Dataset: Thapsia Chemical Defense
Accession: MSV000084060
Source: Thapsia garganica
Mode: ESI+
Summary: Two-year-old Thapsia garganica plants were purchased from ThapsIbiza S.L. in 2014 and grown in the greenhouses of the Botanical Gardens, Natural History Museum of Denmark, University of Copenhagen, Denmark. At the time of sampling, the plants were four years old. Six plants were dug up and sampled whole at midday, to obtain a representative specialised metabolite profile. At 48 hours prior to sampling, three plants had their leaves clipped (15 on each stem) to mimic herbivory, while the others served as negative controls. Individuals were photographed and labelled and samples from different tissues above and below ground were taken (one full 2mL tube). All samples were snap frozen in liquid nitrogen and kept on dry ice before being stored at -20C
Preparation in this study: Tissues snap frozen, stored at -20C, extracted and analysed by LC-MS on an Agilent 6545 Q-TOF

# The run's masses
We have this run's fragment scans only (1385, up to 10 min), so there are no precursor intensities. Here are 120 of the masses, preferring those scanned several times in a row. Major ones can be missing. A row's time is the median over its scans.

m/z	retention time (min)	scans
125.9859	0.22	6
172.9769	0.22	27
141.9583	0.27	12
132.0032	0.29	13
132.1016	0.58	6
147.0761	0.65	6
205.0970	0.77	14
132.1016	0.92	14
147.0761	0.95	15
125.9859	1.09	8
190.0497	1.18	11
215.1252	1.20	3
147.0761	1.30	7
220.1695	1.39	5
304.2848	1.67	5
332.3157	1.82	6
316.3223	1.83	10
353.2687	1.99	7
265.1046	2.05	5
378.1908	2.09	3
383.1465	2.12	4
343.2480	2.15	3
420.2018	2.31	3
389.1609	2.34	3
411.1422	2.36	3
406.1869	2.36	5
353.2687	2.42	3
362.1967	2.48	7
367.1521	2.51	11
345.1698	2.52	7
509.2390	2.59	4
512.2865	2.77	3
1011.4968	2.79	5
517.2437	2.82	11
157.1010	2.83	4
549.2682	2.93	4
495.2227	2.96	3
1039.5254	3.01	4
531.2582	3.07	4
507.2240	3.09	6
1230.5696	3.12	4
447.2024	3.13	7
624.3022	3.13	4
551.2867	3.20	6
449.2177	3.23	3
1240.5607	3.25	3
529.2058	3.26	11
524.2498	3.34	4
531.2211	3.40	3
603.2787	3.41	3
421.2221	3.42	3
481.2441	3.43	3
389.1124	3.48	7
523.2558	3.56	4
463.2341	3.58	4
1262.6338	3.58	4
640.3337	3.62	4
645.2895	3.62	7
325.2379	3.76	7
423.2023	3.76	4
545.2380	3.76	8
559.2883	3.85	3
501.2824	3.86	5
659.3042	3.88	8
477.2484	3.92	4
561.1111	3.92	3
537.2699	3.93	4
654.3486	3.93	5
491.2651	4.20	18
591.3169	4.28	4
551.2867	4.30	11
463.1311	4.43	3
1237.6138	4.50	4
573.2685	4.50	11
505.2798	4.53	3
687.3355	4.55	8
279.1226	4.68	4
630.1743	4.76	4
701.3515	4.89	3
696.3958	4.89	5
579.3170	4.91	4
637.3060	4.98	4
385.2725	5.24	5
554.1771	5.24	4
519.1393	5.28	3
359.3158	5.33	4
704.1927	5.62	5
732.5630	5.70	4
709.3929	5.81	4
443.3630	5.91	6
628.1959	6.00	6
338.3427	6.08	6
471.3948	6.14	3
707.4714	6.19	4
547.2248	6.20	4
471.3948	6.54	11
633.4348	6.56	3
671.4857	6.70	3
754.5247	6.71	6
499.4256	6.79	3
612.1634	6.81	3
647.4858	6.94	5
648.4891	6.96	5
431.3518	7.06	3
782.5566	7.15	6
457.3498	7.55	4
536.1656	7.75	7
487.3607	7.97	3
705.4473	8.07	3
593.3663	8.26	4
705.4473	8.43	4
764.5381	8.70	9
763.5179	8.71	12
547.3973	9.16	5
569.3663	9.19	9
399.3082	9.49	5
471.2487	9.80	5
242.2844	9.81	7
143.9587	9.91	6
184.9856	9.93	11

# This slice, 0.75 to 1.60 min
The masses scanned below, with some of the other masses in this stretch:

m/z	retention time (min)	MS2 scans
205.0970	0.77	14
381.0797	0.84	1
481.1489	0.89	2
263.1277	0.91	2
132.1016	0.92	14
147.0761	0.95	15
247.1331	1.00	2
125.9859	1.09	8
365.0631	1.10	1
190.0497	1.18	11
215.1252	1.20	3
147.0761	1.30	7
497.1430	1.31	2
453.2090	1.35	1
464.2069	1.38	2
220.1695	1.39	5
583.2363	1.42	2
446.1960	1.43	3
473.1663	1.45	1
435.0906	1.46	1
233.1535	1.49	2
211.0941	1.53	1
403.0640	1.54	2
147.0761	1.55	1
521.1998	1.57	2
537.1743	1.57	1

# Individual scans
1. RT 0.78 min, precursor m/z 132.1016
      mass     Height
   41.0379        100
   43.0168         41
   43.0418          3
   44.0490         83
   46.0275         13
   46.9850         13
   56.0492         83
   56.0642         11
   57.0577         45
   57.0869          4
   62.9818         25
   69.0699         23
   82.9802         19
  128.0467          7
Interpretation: Likely formula C6H13NO2 ([M+H]+, ion C6H14NO2+). Likely class: Carboxylic acids and derivatives.
Annotated peaks:
69.0699 C5H9+ (loss of CH5NO2)
56.0492 C3H6N+ (loss of C3H8O2)
44.0490 C2H6N+ (loss of C4H8O2)
43.0168 C2H3O+ (loss of C4H11NO)
41.0379 C3H5+ (loss of C3H9NO2)
Possible structures for C6H13NO2 [M+H]+ (probability):
38% Leucine, CC(C)CC(N)C(=O)O
20% Isoleucine, CCC(C)C(N)C(=O)O
42% not listed

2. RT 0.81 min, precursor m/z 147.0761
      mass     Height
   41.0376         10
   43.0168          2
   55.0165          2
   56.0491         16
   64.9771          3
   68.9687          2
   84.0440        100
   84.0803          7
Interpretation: Best structure, with high confidence: Glutamine, NC(=O)CCC(N)C(=O)O (C5H10N2O3, [M+H]+). Likely class: Carboxylic acids and derivatives.
Annotated peaks:
84.0440 C4H6NO+ (loss of CH5NO2)
56.0491 C3H6N+ (loss of C2H5NO3)
41.0376 C3H5+
Possible structures for C5H10N2O3 [M+H]+ (probability):
92% Glutamine, NC(=O)CCC(N)C(=O)O
8% not listed

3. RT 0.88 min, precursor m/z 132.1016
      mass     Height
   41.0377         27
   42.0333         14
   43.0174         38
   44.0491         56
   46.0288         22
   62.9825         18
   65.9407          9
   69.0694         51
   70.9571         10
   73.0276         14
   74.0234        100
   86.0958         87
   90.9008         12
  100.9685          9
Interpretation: Likely formula C6H13NO2 ([M+H]+, ion C6H14NO2+). Likely class: Carboxylic acids and derivatives.
Annotated peaks:
86.0958 C5H12N+ (loss of CH2O2)
74.0234 C2H4NO2+ (loss of C4H10)
73.0276 C3H5O2+ (loss of C3H9N)
69.0694 C5H9+ (loss of CH5NO2)
46.0288 CH4NO+ (loss of C5H10O)
44.0491 C2H6N+ (loss of C4H8O2)
43.0174 C2H3O+ (loss of C4H11NO)
42.0333 C2H4N+ (loss of C4H10O2)
41.0377 C3H5+ (loss of C3H9NO2)
Possible structures for C6H13NO2 [M+H]+ (probability):
17% Leucine, CC(C)CC(N)C(=O)O
3% Isoleucine, CCC(C)C(N)C(=O)O
80% not listed

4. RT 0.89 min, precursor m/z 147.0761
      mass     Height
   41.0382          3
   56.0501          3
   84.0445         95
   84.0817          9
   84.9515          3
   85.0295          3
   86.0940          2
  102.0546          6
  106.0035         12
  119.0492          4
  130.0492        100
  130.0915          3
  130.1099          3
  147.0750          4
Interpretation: Putatively Glutamine (C5H10N2O3, [M+H]+): N=C(O)CCC(N)C(=O)O.
Annotated peaks:
147.0750 C5H11N2O3+ (precursor)
130.0492 C5H8NO3+ (loss of NH3)
102.0546 C4H8NO2+ (loss of CH3NO)
84.0445 C4H6NO+ (loss of CH5NO2)
56.0501 C3H6N+ (loss of C2H5NO3)

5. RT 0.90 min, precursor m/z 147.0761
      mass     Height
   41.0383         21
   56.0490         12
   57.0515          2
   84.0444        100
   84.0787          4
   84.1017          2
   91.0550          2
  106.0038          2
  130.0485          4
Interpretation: Best structure, with high confidence: Glutamine, NC(=O)CCC(N)C(=O)O (C5H10N2O3, [M+H]+). Likely class: Carboxylic acids and derivatives.
Annotated peaks:
84.0444 C4H6NO+ (loss of CH5NO2)
56.0490 C3H6N+ (loss of C2H5NO3)
41.0383 C3H5+
Possible structures for C5H10N2O3 [M+H]+ (probability):
93% Glutamine, NC(=O)CCC(N)C(=O)O
7% not listed

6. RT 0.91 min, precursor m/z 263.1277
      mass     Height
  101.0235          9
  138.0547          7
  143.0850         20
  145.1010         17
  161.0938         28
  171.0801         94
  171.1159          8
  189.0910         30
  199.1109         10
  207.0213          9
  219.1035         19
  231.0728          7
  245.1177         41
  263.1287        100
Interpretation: Composition C15H19O4+; not identified further.
Annotated peaks:
263.1287 C15H19O4+ (precursor)
245.1177 C15H17O3+ (loss of H2O)
199.1109 C14H15O+ (loss of CH2O2 + H2O)
189.0910 C12H13O2+ (loss of C3H6O2)
171.1159 C13H15+ (loss of C2H4O4)
171.0801 C12H11O+ (loss of C3H8O3)
145.1010 C11H13+
143.0850 C11H11+
101.0235 C4H5O3+

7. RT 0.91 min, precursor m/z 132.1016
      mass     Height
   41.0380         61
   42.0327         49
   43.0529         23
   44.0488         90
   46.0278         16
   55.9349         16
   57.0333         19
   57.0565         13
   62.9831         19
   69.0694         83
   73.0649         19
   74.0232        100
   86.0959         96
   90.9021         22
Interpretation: Likely formula C6H13NO2 ([M+H]+, ion C6H14NO2+). Likely class: Carboxylic acids and derivatives.
Annotated peaks:
86.0959 C5H12N+ (loss of CH2O2)
74.0232 C2H4NO2+ (loss of C4H10)
73.0649 C4H9O+ (loss of C2H5NO)
69.0694 C5H9+ (loss of CH5NO2)
57.0333 C3H5O+ (loss of C3H9NO)
46.0278 CH4NO+ (loss of C5H10O)
44.0488 C2H6N+ (loss of C4H8O2)
42.0327 C2H4N+ (loss of C4H10O2)
41.0380 C3H5+ (loss of C3H9NO2)
Possible structures for C6H13NO2 [M+H]+ (probability):
17% Leucine, CC(C)CC(N)C(=O)O
3% Isoleucine, CCC(C)C(N)C(=O)O
80% not listed

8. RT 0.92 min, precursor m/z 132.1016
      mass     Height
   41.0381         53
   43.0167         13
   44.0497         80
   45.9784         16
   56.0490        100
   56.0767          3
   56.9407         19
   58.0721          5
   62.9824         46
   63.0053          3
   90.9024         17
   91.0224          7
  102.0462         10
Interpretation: Likely formula C6H13NO2 ([M+H]+, ion C6H14NO2+).
Annotated peaks:
56.0490 C3H6N+ (loss of C3H8O2)
44.0497 C2H6N+ (loss of C4H8O2)
43.0167 C2H3O+ (loss of C4H11NO)
41.0381 C3H5+ (loss of C3H9NO2)
Possible structures for C6H13NO2 [M+H]+ (probability):
23% Leucine, CC(C)CC(N)C(=O)O
10% Isoleucine, CCC(C)C(N)C(=O)O
67% not listed

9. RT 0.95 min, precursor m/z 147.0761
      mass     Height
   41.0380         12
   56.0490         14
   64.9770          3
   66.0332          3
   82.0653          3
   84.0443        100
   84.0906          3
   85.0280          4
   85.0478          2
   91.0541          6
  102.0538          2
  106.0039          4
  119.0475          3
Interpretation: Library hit: Glutamine; C5H10N2O3; [M+H]+; N=C(O)CCC(N)C(=O)O.
Annotated peaks:
85.0280 C4H5O2+ (loss of CH6N2O)
84.0443 C4H6NO+ (loss of CH5NO2)
56.0490 C3H6N+ (loss of C2H5NO3)
41.0380 C3H5+

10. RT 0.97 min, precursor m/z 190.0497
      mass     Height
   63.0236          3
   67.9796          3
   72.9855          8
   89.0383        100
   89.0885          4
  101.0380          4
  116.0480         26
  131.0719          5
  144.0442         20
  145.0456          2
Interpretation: Neutral formula C10H7NO3 ([M+H]+); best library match Kynurenic acid, SMILES O=C(O)c1cc(=O)c2ccccc2[nH]1.
Annotated peaks:
144.0442 C9H6NO+ (loss of CH2O2)
101.0380 C8H5+ (loss of C2H3NO3)
89.0383 C7H5+
63.0236 C5H3+

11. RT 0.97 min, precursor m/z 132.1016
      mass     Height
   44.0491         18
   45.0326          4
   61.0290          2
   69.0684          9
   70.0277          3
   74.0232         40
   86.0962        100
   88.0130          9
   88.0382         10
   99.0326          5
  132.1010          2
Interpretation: Tentatively Leucine, CC(C)CC(N)C(=O)O or a related isomer (C6H13NO2, [M+H]+).
Annotated peaks:
132.1010 C6H14NO2+ (precursor)
88.0382 C3H6NO2+ (loss of C3H8)
86.0962 C5H12N+ (loss of CH2O2)
74.0232 C2H4NO2+ (loss of C4H10)
45.0326 C2H5O+ (loss of C4H9NO)
44.0491 C2H6N+ (loss of C4H8O2)

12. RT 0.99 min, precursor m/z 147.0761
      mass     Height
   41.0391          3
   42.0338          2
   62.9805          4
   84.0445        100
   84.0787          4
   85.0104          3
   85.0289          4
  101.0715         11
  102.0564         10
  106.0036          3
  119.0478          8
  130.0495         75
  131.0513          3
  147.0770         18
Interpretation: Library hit: Glutamine; C5H10N2O3; [M+H]+; N=C(O)CCC(N)C(=O)O.
Annotated peaks:
147.0770 C5H11N2O3+ (precursor)
130.0495 C5H8NO3+ (loss of NH3)
101.0715 C4H9N2O+ (loss of CH2O2)
85.0289 C4H5O2+ (loss of CH6N2O)
84.0445 C4H6NO+ (loss of CH5NO2)

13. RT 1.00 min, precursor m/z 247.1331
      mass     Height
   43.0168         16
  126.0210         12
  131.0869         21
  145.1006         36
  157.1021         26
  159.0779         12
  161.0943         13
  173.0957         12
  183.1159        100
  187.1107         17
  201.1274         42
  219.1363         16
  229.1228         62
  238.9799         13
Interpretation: Composition C15H19O3+; not identified further.
Annotated peaks:
229.1228 C15H17O2+ (loss of H2O)
219.1363 C14H19O2+ (loss of CO)
201.1274 C14H17O+ (loss of CH2O2)
187.1107 C13H15O+ (loss of C2H4O2)
183.1159 C14H15+ (loss of CH2O2 + H2O)
173.0957 C12H13O+ (loss of C3H6O2)
157.1021 C12H13+ (loss of C3H6O3)
145.1006 C11H13+
43.0168 C2H3O+

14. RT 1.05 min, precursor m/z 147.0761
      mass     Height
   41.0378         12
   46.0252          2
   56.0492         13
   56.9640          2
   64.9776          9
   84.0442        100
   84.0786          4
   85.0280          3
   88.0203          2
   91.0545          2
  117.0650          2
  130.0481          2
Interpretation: Putatively Glutamine (C5H10N2O3, [M+H]+): N=C(O)CCC(N)C(=O)O.
Annotated peaks:
85.0280 C4H5O2+ (loss of CH6N2O)
84.0442 C4H6NO+ (loss of CH5NO2)
56.0492 C3H6N+ (loss of C2H5NO3)
41.0378 C3H5+

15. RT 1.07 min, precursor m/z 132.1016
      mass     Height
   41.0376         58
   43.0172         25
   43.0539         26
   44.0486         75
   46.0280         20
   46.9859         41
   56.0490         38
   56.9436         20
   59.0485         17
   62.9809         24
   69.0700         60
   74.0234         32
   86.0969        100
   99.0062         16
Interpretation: Likely formula C6H13NO2 ([M+H]+, ion C6H14NO2+). Likely class: Carboxylic acids and derivatives.
Annotated peaks:
86.0969 C5H12N+ (loss of CH2O2)
74.0234 C2H4NO2+ (loss of C4H10)
69.0700 C5H9+ (loss of CH5NO2)
59.0485 C3H7O+ (loss of C3H7NO)
56.0490 C3H6N+ (loss of C3H8O2)
46.0280 CH4NO+ (loss of C5H10O)
44.0486 C2H6N+ (loss of C4H8O2)
43.0539 C3H7+ (loss of C3H7NO2)
43.0172 C2H3O+ (loss of C4H11NO)
41.0376 C3H5+ (loss of C3H9NO2)
Possible structures for C6H13NO2 [M+H]+ (probability):
17% Leucine, CC(C)CC(N)C(=O)O
3% Isoleucine, CCC(C)C(N)C(=O)O
80% not listed

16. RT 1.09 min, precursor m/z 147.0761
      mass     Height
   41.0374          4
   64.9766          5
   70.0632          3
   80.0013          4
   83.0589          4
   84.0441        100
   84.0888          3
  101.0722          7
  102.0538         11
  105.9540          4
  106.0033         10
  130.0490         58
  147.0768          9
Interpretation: Best structure, with high confidence: Glutamine, NC(=O)CCC(N)C(=O)O (C5H10N2O3, [M+H]+). Likely class: Carboxylic acids and derivatives.
Annotated peaks:
147.0768 C5H11N2O3+ (precursor)
130.0490 C5H8NO3+ (loss of NH3)
102.0538 C4H8NO2+ (loss of CH3NO)
84.0441 C4H6NO+ (loss of CH5NO2)
41.0374 C3H5+
Possible structures for C5H10N2O3 [M+H]+ (probability):
90% Glutamine, NC(=O)CCC(N)C(=O)O
10% not listed

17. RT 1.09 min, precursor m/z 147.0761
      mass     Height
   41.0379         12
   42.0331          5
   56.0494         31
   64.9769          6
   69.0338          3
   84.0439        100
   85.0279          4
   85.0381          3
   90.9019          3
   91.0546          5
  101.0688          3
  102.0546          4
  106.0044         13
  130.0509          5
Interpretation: Level 3: C5H10N2O3 | [M+H]+ | Glutamine or isomer | N=C(O)CCC(N)C(=O)O The isomer Isoglutamine (N=C(O)C(N)CCC(=O)O) fits about as well. Belongs to Organic acids and derivatives > Carboxylic acids and derivatives.
Annotated peaks:
85.0279 C4H5O2+ (loss of CH6N2O)
84.0439 C4H6NO+ (loss of CH5NO2)
69.0338 C4H5O+ (loss of CH6N2O2)
56.0494 C3H6N+ (loss of C2H5NO3)
41.0379 C3H5+

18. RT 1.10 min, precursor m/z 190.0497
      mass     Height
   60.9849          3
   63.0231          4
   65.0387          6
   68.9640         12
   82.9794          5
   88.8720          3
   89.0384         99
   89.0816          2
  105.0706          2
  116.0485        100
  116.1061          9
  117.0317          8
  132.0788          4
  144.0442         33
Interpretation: [M+H]+ of Kynurenic acid (C10H7NO3); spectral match. O=C(O)c1cc(=O)c2ccccc2[nH]1.
Annotated peaks:
144.0442 C9H6NO+ (loss of CH2O2)
116.0485 C8H6N+ (loss of C2H2O3)
89.0384 C7H5+
65.0387 C5H5+
63.0231 C5H3+

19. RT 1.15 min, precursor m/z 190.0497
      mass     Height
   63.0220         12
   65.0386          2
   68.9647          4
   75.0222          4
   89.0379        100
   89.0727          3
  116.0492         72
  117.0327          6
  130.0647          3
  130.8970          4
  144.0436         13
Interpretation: Level 2: Kynurenic acid | C10H7NO3 | [M+H]+ | O=C(O)c1cc(=O)c2ccccc2[nH]1.
Annotated peaks:
144.0436 C9H6NO+ (loss of CH2O2)
116.0492 C8H6N+ (loss of C2H2O3)
89.0379 C7H5+
65.0386 C5H5+
63.0220 C5H3+

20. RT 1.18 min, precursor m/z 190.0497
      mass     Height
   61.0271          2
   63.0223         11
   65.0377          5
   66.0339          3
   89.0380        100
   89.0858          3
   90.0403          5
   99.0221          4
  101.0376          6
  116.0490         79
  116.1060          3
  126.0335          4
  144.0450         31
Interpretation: [M+H]+ of Kynurenic acid (C10H7NO3); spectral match. O=C(O)c1cc(=O)c2ccccc2[nH]1. Belongs to Quinolines and derivatives.
Annotated peaks:
144.0450 C9H6NO+ (loss of CH2O2)
116.0490 C8H6N+ (loss of C2H2O3)
101.0376 C8H5+ (loss of C2H3NO3)
89.0380 C7H5+
65.0377 C5H5+
63.0223 C5H3+

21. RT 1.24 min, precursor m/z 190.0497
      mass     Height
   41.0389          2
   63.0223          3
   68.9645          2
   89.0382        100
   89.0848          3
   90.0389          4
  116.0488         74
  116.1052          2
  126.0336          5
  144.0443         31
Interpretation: Putatively Kynurenic acid (C10H7NO3, [M+H]+): O=C(O)c1cc(=O)c2ccccc2[nH]1. Class: Quinolines and derivatives.
Annotated peaks:
144.0443 C9H6NO+ (loss of CH2O2)
116.0488 C8H6N+ (loss of C2H2O3)
89.0382 C7H5+
63.0223 C5H3+

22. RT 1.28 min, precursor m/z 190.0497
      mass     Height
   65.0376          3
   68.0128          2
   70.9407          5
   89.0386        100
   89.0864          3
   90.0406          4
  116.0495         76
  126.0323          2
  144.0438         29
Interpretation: [M+H]+ of Kynurenic acid (C10H7NO3); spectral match. O=C(O)c1cc(=O)c2ccccc2[nH]1.
Annotated peaks:
144.0438 C9H6NO+ (loss of CH2O2)
116.0495 C8H6N+ (loss of C2H2O3)
89.0386 C7H5+
65.0376 C5H5+

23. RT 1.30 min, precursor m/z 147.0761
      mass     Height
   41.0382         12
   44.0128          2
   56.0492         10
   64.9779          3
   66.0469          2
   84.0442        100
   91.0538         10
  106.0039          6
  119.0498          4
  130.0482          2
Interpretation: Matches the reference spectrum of Glutamine. Formula C5H10N2O3, ion [M+H]+, structure N=C(O)CCC(N)C(=O)O.
Annotated peaks:
84.0442 C4H6NO+ (loss of CH5NO2)
56.0492 C3H6N+ (loss of C2H5NO3)
41.0382 C3H5+

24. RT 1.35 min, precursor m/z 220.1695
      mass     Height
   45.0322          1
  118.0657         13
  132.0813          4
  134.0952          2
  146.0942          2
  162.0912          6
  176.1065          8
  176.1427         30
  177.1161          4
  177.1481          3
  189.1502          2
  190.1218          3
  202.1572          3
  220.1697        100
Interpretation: Likely formula C14H21NO ([M+H]+, ion C14H22NO+).
Annotated peaks:
220.1697 C14H22NO+ (precursor)
202.1572 C14H20N+ (loss of H2O)
190.1218 C12H16NO+ (loss of C2H6)
176.1427 C12H18N+ (loss of C2H4O)
176.1065 C11H14NO+ (loss of C3H8)
162.0912 C10H12NO+ (loss of C4H10)
134.0952 C9H12N+ (loss of C5H10O)
132.0813 C9H10N+ (loss of C5H12O)
118.0657 C8H8N+
Possible structures for C14H21NO [M+H]+ (probability):
14% 4-(4-butylphenyl)morpholine, CCCCc1ccc(N2CCOCC2)cc1
5% 4-[4-(2-methylpropyl)phenyl]morpholine, CC(C)Cc1ccc(N2CCOCC2)cc1
4% 4-[3-(2-methylpropyl)phenyl]morpholine, CC(C)Cc1cccc(N2CCOCC2)c1
77% not listed

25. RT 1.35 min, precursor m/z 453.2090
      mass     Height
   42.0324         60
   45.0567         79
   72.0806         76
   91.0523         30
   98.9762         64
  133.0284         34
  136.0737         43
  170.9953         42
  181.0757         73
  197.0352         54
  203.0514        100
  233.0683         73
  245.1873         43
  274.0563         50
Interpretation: Tentative composition C18H38KO10+. This ion alone may not settle the call. Much of the strong signal is not assigned to this ion.

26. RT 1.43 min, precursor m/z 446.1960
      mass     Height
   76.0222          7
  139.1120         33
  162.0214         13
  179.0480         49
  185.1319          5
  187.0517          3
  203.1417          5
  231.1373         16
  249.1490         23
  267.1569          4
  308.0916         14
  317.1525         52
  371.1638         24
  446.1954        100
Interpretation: Tentative composition C19H32N3O7S+. A better scan would help confirm this.
Annotated peaks:
446.1954 C19H32N3O7S+ (precursor)
371.1638 C17H27N2O5S+ (loss of C2H5NO2)
317.1525 C14H25N2O4S+
308.0916 C10H18N3O6S+
249.1490 C15H21O3+
231.1373 C15H19O2+
185.1319 C14H17+
162.0214 C5H8NO3S+
139.1120 C9H15O+
76.0222 C2H6NS+

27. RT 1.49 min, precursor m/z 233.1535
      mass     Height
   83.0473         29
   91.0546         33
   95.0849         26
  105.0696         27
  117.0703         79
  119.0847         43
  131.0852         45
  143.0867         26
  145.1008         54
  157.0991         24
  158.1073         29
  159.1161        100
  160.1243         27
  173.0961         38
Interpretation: Composition C15H21O2+; not identified further.
Annotated peaks:
173.0961 C12H13O+ (loss of C3H8O)
160.1243 C12H16+•
159.1161 C12H15+ (loss of C3H6O2)
145.1008 C11H13+ (loss of C4H8O2)
131.0852 C10H11+
119.0847 C9H11+
117.0703 C9H9+
105.0696 C8H9+
95.0849 C7H11+
91.0546 C7H7+

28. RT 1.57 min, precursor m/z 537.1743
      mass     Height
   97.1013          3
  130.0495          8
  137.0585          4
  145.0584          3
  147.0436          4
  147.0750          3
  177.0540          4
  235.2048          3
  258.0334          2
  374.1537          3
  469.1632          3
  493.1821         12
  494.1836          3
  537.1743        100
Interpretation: Tentative composition C24H34KO11+. This ion alone may not settle the call.

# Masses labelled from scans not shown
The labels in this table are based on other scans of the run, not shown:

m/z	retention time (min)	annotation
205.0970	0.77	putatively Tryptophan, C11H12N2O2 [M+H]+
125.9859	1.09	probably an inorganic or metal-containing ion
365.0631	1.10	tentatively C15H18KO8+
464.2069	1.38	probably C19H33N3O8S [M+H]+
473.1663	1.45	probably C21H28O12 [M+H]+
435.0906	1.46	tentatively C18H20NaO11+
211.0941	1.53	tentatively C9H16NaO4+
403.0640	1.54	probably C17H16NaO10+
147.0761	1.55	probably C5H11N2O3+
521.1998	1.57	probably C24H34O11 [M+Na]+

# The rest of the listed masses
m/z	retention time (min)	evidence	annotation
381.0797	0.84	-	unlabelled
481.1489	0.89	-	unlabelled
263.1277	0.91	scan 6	C15H19O4+
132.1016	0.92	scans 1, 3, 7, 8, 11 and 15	tentatively Leucine or an isomer, C6H13NO2 [M+H]+
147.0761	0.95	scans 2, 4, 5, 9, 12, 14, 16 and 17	Glutamine, C5H10N2O3 [M+H]+
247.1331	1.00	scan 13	C15H19O3+
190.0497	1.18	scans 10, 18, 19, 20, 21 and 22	putatively Kynurenic acid, C10H7NO3 [M+H]+
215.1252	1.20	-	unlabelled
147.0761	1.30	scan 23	putatively Glutamine, C5H10N2O3 [M+H]+
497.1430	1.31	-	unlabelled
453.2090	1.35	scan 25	tentatively C18H38KO10+ (the spectrum may be mixed)
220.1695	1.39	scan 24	probably C14H21NO [M+H]+
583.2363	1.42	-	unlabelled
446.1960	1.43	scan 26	tentatively C19H32N3O7S+
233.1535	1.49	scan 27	C15H21O2+
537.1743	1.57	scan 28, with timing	probably [M+K]+ of the molecule that gives 521.1998 (C24H34O11)

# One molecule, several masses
- At 1.57 min, 2 masses probably come from one molecule, C24H34O11: 521.1998 [M+Na]+ and 537.1743 [M+K]+.